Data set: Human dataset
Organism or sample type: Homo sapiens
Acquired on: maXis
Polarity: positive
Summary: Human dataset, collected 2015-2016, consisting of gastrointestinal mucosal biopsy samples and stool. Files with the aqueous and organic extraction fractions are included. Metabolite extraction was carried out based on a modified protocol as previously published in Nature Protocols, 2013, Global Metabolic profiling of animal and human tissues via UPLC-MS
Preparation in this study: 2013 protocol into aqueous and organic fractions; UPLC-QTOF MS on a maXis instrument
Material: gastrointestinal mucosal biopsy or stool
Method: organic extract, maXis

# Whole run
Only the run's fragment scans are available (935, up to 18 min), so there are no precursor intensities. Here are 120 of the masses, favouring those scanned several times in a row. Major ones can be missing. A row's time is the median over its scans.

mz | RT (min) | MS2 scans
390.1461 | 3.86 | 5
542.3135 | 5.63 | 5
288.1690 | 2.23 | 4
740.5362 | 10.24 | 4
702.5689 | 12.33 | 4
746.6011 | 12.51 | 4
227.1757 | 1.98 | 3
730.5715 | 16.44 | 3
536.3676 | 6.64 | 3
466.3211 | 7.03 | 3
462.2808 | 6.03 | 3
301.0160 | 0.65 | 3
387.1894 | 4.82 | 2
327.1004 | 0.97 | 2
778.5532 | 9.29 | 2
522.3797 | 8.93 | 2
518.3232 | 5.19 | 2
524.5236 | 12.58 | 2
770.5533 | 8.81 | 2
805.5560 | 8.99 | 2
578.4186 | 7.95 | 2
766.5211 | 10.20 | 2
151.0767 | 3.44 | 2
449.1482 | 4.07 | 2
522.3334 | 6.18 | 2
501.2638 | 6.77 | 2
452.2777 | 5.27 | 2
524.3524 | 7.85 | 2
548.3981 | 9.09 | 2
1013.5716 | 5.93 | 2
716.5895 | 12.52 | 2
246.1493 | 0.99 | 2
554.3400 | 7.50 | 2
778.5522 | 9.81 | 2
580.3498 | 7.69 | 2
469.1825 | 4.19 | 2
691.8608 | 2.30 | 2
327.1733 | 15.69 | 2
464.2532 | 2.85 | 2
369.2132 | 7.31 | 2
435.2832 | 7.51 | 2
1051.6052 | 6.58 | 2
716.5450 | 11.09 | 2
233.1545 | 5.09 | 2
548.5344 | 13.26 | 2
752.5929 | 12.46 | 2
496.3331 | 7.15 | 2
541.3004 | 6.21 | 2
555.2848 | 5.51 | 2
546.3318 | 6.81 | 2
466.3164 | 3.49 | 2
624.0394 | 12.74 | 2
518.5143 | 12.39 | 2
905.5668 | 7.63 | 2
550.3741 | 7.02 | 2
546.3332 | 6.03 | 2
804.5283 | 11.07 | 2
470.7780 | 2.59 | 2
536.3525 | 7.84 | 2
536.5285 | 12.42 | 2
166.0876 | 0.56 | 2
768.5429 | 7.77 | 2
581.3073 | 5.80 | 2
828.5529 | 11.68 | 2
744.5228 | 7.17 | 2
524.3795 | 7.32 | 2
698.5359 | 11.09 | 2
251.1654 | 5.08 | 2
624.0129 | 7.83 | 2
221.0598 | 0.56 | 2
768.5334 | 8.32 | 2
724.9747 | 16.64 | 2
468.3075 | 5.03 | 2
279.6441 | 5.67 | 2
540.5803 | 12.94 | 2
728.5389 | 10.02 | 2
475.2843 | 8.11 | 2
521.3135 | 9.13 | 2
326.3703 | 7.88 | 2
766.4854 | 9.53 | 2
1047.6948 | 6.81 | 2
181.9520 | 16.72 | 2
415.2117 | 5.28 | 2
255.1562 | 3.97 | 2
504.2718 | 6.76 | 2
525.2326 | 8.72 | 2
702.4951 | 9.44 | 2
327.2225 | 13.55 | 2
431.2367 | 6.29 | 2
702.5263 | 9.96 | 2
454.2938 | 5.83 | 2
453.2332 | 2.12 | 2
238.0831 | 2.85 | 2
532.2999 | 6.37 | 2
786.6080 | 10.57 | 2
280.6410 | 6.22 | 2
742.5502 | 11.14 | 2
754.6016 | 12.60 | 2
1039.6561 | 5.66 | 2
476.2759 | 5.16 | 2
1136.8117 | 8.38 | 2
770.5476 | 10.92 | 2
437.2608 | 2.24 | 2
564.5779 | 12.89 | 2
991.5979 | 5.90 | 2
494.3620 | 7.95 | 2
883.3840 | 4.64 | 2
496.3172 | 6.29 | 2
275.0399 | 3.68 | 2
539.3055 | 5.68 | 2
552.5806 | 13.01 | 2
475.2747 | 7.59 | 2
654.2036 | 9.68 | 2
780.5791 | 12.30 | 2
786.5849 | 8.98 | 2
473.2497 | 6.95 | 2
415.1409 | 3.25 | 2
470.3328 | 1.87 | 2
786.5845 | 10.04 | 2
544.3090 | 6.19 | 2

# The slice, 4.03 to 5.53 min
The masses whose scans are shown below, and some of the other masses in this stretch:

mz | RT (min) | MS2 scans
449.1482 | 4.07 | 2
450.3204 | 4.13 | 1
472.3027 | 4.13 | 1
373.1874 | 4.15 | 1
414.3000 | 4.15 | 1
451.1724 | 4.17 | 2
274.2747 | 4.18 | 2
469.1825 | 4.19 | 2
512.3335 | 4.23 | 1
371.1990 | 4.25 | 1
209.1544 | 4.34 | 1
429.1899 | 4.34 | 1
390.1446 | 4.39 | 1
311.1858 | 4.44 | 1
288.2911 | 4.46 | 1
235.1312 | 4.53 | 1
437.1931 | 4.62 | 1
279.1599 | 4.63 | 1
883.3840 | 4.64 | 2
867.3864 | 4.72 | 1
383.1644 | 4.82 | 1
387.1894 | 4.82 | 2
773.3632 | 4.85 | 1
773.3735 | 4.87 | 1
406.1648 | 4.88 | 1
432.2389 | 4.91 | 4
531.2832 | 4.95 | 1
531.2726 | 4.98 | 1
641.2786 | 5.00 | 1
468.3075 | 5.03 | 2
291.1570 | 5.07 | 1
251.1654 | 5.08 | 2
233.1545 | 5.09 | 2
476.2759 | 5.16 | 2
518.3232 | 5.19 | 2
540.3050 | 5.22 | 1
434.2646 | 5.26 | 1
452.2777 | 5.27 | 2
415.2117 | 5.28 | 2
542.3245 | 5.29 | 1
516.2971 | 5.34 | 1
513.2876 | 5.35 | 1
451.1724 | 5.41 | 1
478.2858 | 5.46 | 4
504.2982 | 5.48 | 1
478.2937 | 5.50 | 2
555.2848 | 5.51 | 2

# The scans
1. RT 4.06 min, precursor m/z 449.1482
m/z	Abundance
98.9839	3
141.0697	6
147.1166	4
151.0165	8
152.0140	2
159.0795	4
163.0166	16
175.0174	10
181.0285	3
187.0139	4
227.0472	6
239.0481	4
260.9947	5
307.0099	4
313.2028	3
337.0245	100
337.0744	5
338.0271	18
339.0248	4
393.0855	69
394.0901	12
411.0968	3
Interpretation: Best ion formula, uncertain: C19H31O8P2+. This scan alone may not settle the call.
Peak assignments: 393.0855: C15H23O8P2+; 337.0744: C16H19O4P2+; 337.0245: C11H15O8P2+; 260.9947: C5H11O8P2+; 227.0472: C10H12O4P+; 163.0166: C5H8O4P+; 159.0795: C11H11O+; 151.0165: C4H8O4P+; 147.1166: C11H15+
Ranked candidates for C19H30O8P2 [M+H]+: CC(C)(C)c1ccc(OP2(=O)OCC3(COP(=O)(O)OC3)CO2)c(C(C)(C)C)c1, p=0.32; not listed, p=0.68

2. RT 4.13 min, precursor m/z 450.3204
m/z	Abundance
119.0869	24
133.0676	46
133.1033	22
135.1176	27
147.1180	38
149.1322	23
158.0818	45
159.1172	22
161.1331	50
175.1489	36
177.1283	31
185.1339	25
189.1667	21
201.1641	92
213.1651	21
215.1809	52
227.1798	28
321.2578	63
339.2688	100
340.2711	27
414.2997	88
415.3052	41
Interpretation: [M+H]+ of C26H43NO5. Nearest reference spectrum Glycoursodeoxycholic acid, CC(CCC(=O)NCC(=O)O)C1CCC2C3C(O)CC4CC(O)CCC4(C)C3CCC12C; the fit is partial, so an isomer is as likely. Alternative with the same formula: glycodeoxycholic acid (CC(CCC(=O)NCC(=O)O)C1CCC2C3CCC4CC(O)CCC4(C)C3CC(O)C12C). (Steroids and steroid derivatives).
Peak assignments: 414.2997: C26H40NO3+; 339.2688: C24H35O+; 321.2578: C24H33+; 227.1798: C17H23+; 215.1809: C16H23+; 213.1651: C16H21+; 201.1641: C15H21+; 189.1667: C14H21+; 185.1339: C14H17+; 177.1283: C12H17O+; 175.1489: C13H19+; 161.1331: C12H17+; 159.1172: C12H15+; 158.0818: C7H12NO3+; 149.1322: C11H17+; 147.1180: C11H15+; 135.1176: C10H15+; 133.1033: C10H13+; 119.0869: C9H11+

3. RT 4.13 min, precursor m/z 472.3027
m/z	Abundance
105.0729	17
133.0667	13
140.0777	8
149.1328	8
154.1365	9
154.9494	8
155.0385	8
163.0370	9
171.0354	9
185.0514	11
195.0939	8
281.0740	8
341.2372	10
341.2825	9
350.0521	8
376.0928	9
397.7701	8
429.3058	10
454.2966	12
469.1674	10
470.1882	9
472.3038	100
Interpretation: Appears at about the same time as scan 2, and the two masses fit one molecule, C26H43NO5, as [M+H]+ there and [M+Na]+ here. So this ion is probably C26H43NNaO5+.

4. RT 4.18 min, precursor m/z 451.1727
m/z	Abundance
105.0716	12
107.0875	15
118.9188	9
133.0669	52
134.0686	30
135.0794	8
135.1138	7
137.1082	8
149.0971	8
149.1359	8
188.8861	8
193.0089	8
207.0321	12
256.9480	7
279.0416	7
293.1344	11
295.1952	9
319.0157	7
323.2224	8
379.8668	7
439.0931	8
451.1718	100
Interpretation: The ion is C24H28NaO7+. This ion alone may not settle the call.

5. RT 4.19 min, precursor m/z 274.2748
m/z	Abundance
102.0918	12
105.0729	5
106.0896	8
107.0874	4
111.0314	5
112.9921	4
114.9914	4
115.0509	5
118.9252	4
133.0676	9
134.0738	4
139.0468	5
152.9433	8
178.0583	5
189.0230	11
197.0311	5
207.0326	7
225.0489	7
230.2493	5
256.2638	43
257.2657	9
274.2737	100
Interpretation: Best ion formula, uncertain: C16H36NO2+.

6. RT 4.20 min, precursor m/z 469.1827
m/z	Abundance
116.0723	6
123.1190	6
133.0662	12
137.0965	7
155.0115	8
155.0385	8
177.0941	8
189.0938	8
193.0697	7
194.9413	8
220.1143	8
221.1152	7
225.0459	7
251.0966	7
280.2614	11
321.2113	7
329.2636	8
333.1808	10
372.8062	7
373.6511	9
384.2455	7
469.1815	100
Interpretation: Best ion formula, uncertain: C24H30NaO8+. This scan alone may not settle the call.

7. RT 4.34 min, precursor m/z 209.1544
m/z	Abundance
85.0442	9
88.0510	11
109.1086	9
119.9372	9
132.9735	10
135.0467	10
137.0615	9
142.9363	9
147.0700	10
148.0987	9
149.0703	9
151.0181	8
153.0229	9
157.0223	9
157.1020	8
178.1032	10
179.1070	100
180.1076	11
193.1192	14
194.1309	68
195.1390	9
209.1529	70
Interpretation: Best ion formula, uncertain: C13H21O2+.
Peak assignments: 209.1529: C13H21O2+ precursor; 195.1390: C12H19O2+; 179.1070: C11H15O2+; 157.1020: C12H13+; 137.0615: C8H9O2+

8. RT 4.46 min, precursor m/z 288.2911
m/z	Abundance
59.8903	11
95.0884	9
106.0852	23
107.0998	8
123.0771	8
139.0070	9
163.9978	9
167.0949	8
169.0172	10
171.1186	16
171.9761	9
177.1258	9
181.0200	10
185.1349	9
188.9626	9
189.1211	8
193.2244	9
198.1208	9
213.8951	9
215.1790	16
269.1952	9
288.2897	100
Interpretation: Best ion formula, uncertain: C17H38NO2+. This scan alone may not settle the call.

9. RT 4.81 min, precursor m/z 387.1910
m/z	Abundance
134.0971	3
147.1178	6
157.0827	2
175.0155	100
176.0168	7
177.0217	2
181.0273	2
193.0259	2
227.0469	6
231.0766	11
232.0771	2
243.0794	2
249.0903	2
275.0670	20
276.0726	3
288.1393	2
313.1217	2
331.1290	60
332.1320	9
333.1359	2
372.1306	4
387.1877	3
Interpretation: Best ion formula, uncertain: C19H32O6P+.
Peak assignments: 331.1290: C15H24O6P+; 275.0670: C11H16O6P+; 231.0766: C10H16O4P+; 227.0469: C10H12O4P+; 175.0155: C6H8O4P+; 147.1178: C11H15+

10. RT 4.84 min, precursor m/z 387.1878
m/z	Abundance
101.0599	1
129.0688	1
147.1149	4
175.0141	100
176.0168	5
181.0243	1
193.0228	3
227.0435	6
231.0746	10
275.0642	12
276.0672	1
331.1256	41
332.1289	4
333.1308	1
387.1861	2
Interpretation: Best ion formula, uncertain: C21H27N2O5+. This scan alone may not settle the call.

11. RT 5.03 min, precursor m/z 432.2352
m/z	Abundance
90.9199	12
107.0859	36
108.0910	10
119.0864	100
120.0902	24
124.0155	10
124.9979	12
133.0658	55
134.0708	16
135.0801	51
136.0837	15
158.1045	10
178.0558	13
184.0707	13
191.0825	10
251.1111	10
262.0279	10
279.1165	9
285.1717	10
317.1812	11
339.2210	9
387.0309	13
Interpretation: The ion is C24H34NO6+. This scan alone may not settle the call.
Peak assignments: 285.1717: C15H25O5+; 135.0801: C9H11O+; 133.0658: C9H9O+; 119.0864: C9H11+; 107.0859: C8H11+

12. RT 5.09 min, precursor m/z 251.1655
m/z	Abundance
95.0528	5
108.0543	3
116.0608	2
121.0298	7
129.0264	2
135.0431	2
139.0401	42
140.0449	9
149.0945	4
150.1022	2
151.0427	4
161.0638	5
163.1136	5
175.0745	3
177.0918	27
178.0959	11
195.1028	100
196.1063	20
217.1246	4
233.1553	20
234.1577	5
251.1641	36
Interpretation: Likely 3,5-Di-Tert-Butyl-4-Hydroxybenzoic Acid, CC(C)(C)c1cc(C(=O)O)cc(C(C)(C)C)c1O (C15H22O3, [M+H]+). Likely class: Benzene and substituted derivatives.
Peak assignments: 251.1641: C15H23O3+ precursor; 233.1553: C15H21O2+; 217.1246: C14H17O2+; 195.1028: C11H15O3+ (piece *c1cc(C(=O)O)cc(C(C)(C)C)c1O); 177.0918: C11H13O2+; 163.1136: C11H15O+; 139.0401: C7H7O3+; 121.0298: C7H5O2+
Ranked candidates for C15H22O3 [M+H]+: 3,5-Di-Tert-Butyl-4-Hydroxybenzoic Acid, CC(C)(C)c1cc(C(=O)O)cc(C(C)(C)C)c1O, p=0.71; not listed, p=0.29

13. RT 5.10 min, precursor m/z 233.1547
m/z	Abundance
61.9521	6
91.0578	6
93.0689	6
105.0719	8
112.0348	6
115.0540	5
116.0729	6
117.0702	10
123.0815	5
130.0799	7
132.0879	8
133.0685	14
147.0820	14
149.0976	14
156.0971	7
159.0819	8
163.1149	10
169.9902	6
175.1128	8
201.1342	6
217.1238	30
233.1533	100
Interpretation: Best ion formula, uncertain: C15H21O2+.

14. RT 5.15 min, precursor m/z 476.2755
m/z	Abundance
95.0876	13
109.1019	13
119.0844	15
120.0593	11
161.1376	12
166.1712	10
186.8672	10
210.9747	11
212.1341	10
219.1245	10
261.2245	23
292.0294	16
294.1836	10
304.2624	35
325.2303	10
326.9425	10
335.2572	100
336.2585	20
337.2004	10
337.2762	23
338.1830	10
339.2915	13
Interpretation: Best ion formula, uncertain: C23H43NO7P+. Likely class: Glycerophospholipids.
Peak assignments: 339.2915: C21H39O3+; 337.2762: C21H37O3+; 335.2572: C21H35O3+; 261.2245: C18H29O+; 119.0844: C9H11+; 109.1019: C8H13+; 95.0876: C7H11+

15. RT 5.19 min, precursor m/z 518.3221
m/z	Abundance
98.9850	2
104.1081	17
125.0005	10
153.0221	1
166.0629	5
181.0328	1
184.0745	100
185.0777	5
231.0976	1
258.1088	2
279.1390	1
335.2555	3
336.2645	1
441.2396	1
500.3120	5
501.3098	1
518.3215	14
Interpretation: Level 3: LPC 18:3 | C26H48NO7P | [M+H]+.
Peak assignments: 518.3215: C26H49NO7P+ precursor; 500.3120: C26H47NO6P+; 166.0629: C5H13NO3P+; 125.0005: C2H6O4P+; 104.1081: C5H14NO+

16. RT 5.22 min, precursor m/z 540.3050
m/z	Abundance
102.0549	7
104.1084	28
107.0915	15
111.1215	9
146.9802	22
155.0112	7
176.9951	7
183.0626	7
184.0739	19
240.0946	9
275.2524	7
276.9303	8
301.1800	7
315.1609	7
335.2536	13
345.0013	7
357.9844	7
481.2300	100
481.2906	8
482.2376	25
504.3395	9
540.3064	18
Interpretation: Appears at about the same time as scan 15, and together they fit one molecule, C26H48NO7P, as [M+H]+ there and [M+Na]+ here. A weak lead: LPC 18:3, C26H48NO7P, [M+Na]+. This ion alone may not settle the call.
Peak assignments: 540.3064: C26H48NNaO7P+ precursor; 481.2300: C23H39NaO7P+; 183.0626: C7H12NaO4+; 104.1084: C5H14NO+; 102.0549: C4H8NO2+

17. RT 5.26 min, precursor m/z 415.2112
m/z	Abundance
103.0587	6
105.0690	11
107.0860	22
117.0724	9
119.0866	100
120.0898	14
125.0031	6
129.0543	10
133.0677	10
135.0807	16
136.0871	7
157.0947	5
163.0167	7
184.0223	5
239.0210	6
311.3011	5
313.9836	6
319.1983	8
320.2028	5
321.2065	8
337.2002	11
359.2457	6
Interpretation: Ion C24H31O6+, likely [M+H]+ of C24H30O6; structure open.
Peak assignments: 135.0807: C9H11O+; 129.0543: C6H9O3+; 119.0866: C9H11+; 107.0860: C8H11+; 105.0690: C8H9+
Ranked candidates: Dimethyldibenzylidene sorbitol, Cc1ccc(C2OC3COC(c4ccc(C)c(C)c4)OC3C(C(O)CO)O2)cc1C as [M+H]+, p=0.16; COCC(Cc1ccc(OC)c(OC)c1)C(COC)Cc1cc(OC)c2c(c1)OCO2 as [M+H-H2O]+, p=0.10; CCc1ccc(C2OC3COC(c4ccc(CC)cc4)OC3C(C(O)CO)O2)cc1 as [M+H]+, p=0.08; not listed, p=0.66

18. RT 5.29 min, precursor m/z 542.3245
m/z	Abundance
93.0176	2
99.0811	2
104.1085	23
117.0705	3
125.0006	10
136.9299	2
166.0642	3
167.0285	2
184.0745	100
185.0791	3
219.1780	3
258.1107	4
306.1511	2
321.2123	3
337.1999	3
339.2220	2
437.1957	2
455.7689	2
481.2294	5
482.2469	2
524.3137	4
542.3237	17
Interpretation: Fragments are those of a lysophosphatidylcholine. Mass fits LPC 20:5, C28H48NO7P, as [M+H]+.
Peak assignments: 542.3237: C28H49NO7P+ precursor; 125.0006: C2H6O4P+; 104.1085: C5H14NO+

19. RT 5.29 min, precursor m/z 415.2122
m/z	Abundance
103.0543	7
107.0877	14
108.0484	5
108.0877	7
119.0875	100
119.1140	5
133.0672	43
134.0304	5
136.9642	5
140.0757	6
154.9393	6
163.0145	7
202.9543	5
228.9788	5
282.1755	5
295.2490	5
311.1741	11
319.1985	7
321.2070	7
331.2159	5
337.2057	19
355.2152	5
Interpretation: Best ion formula, uncertain: C24H31O6+.
Peak assignments: 133.0672: C9H9O+; 119.0875: C9H11+; 107.0877: C8H11+; 103.0543: C8H7+
Ranked candidates for C24H30O6 [M+H]+: Dimethyldibenzylidene sorbitol, Cc1ccc(C2OC3COC(c4ccc(C)c(C)c4)OC3C(C(O)CO)O2)cc1C, p=0.09; CCc1ccc(C2OC3COC(c4ccc(CC)cc4)OC3C(C(O)CO)O2)cc1, p=0.05; not listed, p=0.86

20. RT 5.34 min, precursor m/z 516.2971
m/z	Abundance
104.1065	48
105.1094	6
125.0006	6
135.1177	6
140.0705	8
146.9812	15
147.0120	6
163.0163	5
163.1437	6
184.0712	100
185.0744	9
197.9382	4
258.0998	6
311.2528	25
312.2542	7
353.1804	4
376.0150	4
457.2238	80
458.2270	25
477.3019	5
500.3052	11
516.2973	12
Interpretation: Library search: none. No confident formula. Precursor loses C3H9N to 457.2238. Small ions: 104.1065 C5H14NO+.

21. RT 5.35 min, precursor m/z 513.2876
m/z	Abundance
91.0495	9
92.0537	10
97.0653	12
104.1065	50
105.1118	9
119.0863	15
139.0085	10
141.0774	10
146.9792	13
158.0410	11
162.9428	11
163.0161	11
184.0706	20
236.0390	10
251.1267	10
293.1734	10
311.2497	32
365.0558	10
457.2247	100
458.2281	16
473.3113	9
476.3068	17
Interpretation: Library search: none. No confident formula. Precursor loses C4H8 to 457.2247. Small ions: 104.1065 C5H14NO+.

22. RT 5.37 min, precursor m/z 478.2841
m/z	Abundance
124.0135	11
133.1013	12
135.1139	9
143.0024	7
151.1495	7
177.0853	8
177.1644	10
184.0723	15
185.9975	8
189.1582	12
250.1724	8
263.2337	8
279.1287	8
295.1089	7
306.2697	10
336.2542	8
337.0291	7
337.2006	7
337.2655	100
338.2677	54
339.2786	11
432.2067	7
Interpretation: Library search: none. No confident formula. Precursor loses C2H8NO4P to 337.2655. Small ions: 151.1495 C11H19+.

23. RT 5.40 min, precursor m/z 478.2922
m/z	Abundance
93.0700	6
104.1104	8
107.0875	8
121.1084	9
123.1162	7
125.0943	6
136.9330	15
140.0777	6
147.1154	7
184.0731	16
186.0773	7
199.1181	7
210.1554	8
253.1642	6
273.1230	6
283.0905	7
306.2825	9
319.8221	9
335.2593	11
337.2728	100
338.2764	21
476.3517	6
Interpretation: Best ion formula, uncertain: C23H45NO7P+. Likely class: Glycerophospholipids.
Peak assignments: 337.2728: C21H37O3+; 335.2593: C21H35O3+; 306.2825: C20H36NO+; 186.0773: C8H12NO4+; 184.0731: C5H15NO4P+; 123.1162: C9H15+; 107.0875: C8H11+; 93.0700: C7H9+

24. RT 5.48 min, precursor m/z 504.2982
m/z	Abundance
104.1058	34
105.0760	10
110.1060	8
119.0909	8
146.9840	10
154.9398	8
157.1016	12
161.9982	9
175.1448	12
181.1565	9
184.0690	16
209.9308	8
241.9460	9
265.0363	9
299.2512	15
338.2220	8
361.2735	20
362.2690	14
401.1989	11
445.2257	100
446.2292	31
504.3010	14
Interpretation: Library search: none. No confident formula. Precursor loses C3H9N to 445.2257. Small ions: 104.1058 C5H14NO+.

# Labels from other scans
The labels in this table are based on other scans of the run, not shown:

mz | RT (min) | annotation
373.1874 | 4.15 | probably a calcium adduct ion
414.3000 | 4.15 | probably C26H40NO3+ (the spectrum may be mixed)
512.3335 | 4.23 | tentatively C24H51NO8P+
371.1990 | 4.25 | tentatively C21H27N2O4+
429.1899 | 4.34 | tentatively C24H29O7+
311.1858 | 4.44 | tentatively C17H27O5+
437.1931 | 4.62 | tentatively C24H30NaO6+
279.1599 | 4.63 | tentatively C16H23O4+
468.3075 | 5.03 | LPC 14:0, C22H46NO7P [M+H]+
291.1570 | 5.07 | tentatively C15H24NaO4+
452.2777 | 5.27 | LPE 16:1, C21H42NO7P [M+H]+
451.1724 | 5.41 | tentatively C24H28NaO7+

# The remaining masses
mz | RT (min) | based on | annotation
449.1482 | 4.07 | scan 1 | tentatively C19H31O8P2+
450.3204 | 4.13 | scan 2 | tentatively Glycoursodeoxycholic acid or an isomer, C26H43NO5 [M+H]+
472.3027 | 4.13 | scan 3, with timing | probably [M+Na]+ of the molecule that gives 450.3204 (tentatively Glycoursodeoxycholic acid or an isomer)
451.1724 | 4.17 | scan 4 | probably C24H28NaO7+
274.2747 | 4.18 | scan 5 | tentatively C16H36NO2+
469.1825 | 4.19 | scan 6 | tentatively C24H30NaO8+
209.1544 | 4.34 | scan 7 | tentatively C13H21O2+
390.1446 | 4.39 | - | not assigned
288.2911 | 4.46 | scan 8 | tentatively C17H38NO2+
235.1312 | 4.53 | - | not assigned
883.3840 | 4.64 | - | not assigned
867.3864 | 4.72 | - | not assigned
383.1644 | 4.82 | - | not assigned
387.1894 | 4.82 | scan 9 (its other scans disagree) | tentatively C19H32O6P+
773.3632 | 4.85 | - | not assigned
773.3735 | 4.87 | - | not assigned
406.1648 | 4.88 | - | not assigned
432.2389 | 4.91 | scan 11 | probably C24H34NO6+
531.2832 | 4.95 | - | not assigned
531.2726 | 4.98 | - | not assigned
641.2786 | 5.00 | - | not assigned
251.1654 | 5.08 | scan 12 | likely 3,5-Di-Tert-Butyl-4-Hydroxybenzoic Acid, C15H22O3 [M+H]+, usually a lab contaminant
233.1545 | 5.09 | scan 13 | tentatively C15H21O2+
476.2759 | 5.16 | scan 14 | tentatively C23H43NO7P+
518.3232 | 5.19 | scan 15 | LPC 18:3, C26H48NO7P [M+H]+
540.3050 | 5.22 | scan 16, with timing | probably [M+Na]+ of the molecule that gives 518.3232 (LPC 18:3)
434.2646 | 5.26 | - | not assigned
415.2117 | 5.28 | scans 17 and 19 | probably C24H30O6 [M+H]+
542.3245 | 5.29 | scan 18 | LPC 20:5, C28H48NO7P [M+H]+
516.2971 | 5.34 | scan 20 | not assigned
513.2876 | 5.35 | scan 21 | not assigned
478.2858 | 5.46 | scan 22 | not assigned
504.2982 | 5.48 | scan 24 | not assigned
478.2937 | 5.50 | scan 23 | tentatively C23H45NO7P+
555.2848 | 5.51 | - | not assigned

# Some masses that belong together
- At 4.13 min, 2 masses probably come from one molecule, tentatively Glycoursodeoxycholic acid or an isomer (C26H43NO5): 450.3204 [M+H]+ and 472.3027 [M+Na]+.
- At 5.19 min, 2 masses probably come from one molecule, LPC 18:3 (C26H48NO7P): 518.3232 [M+H]+ and 540.3050 [M+Na]+.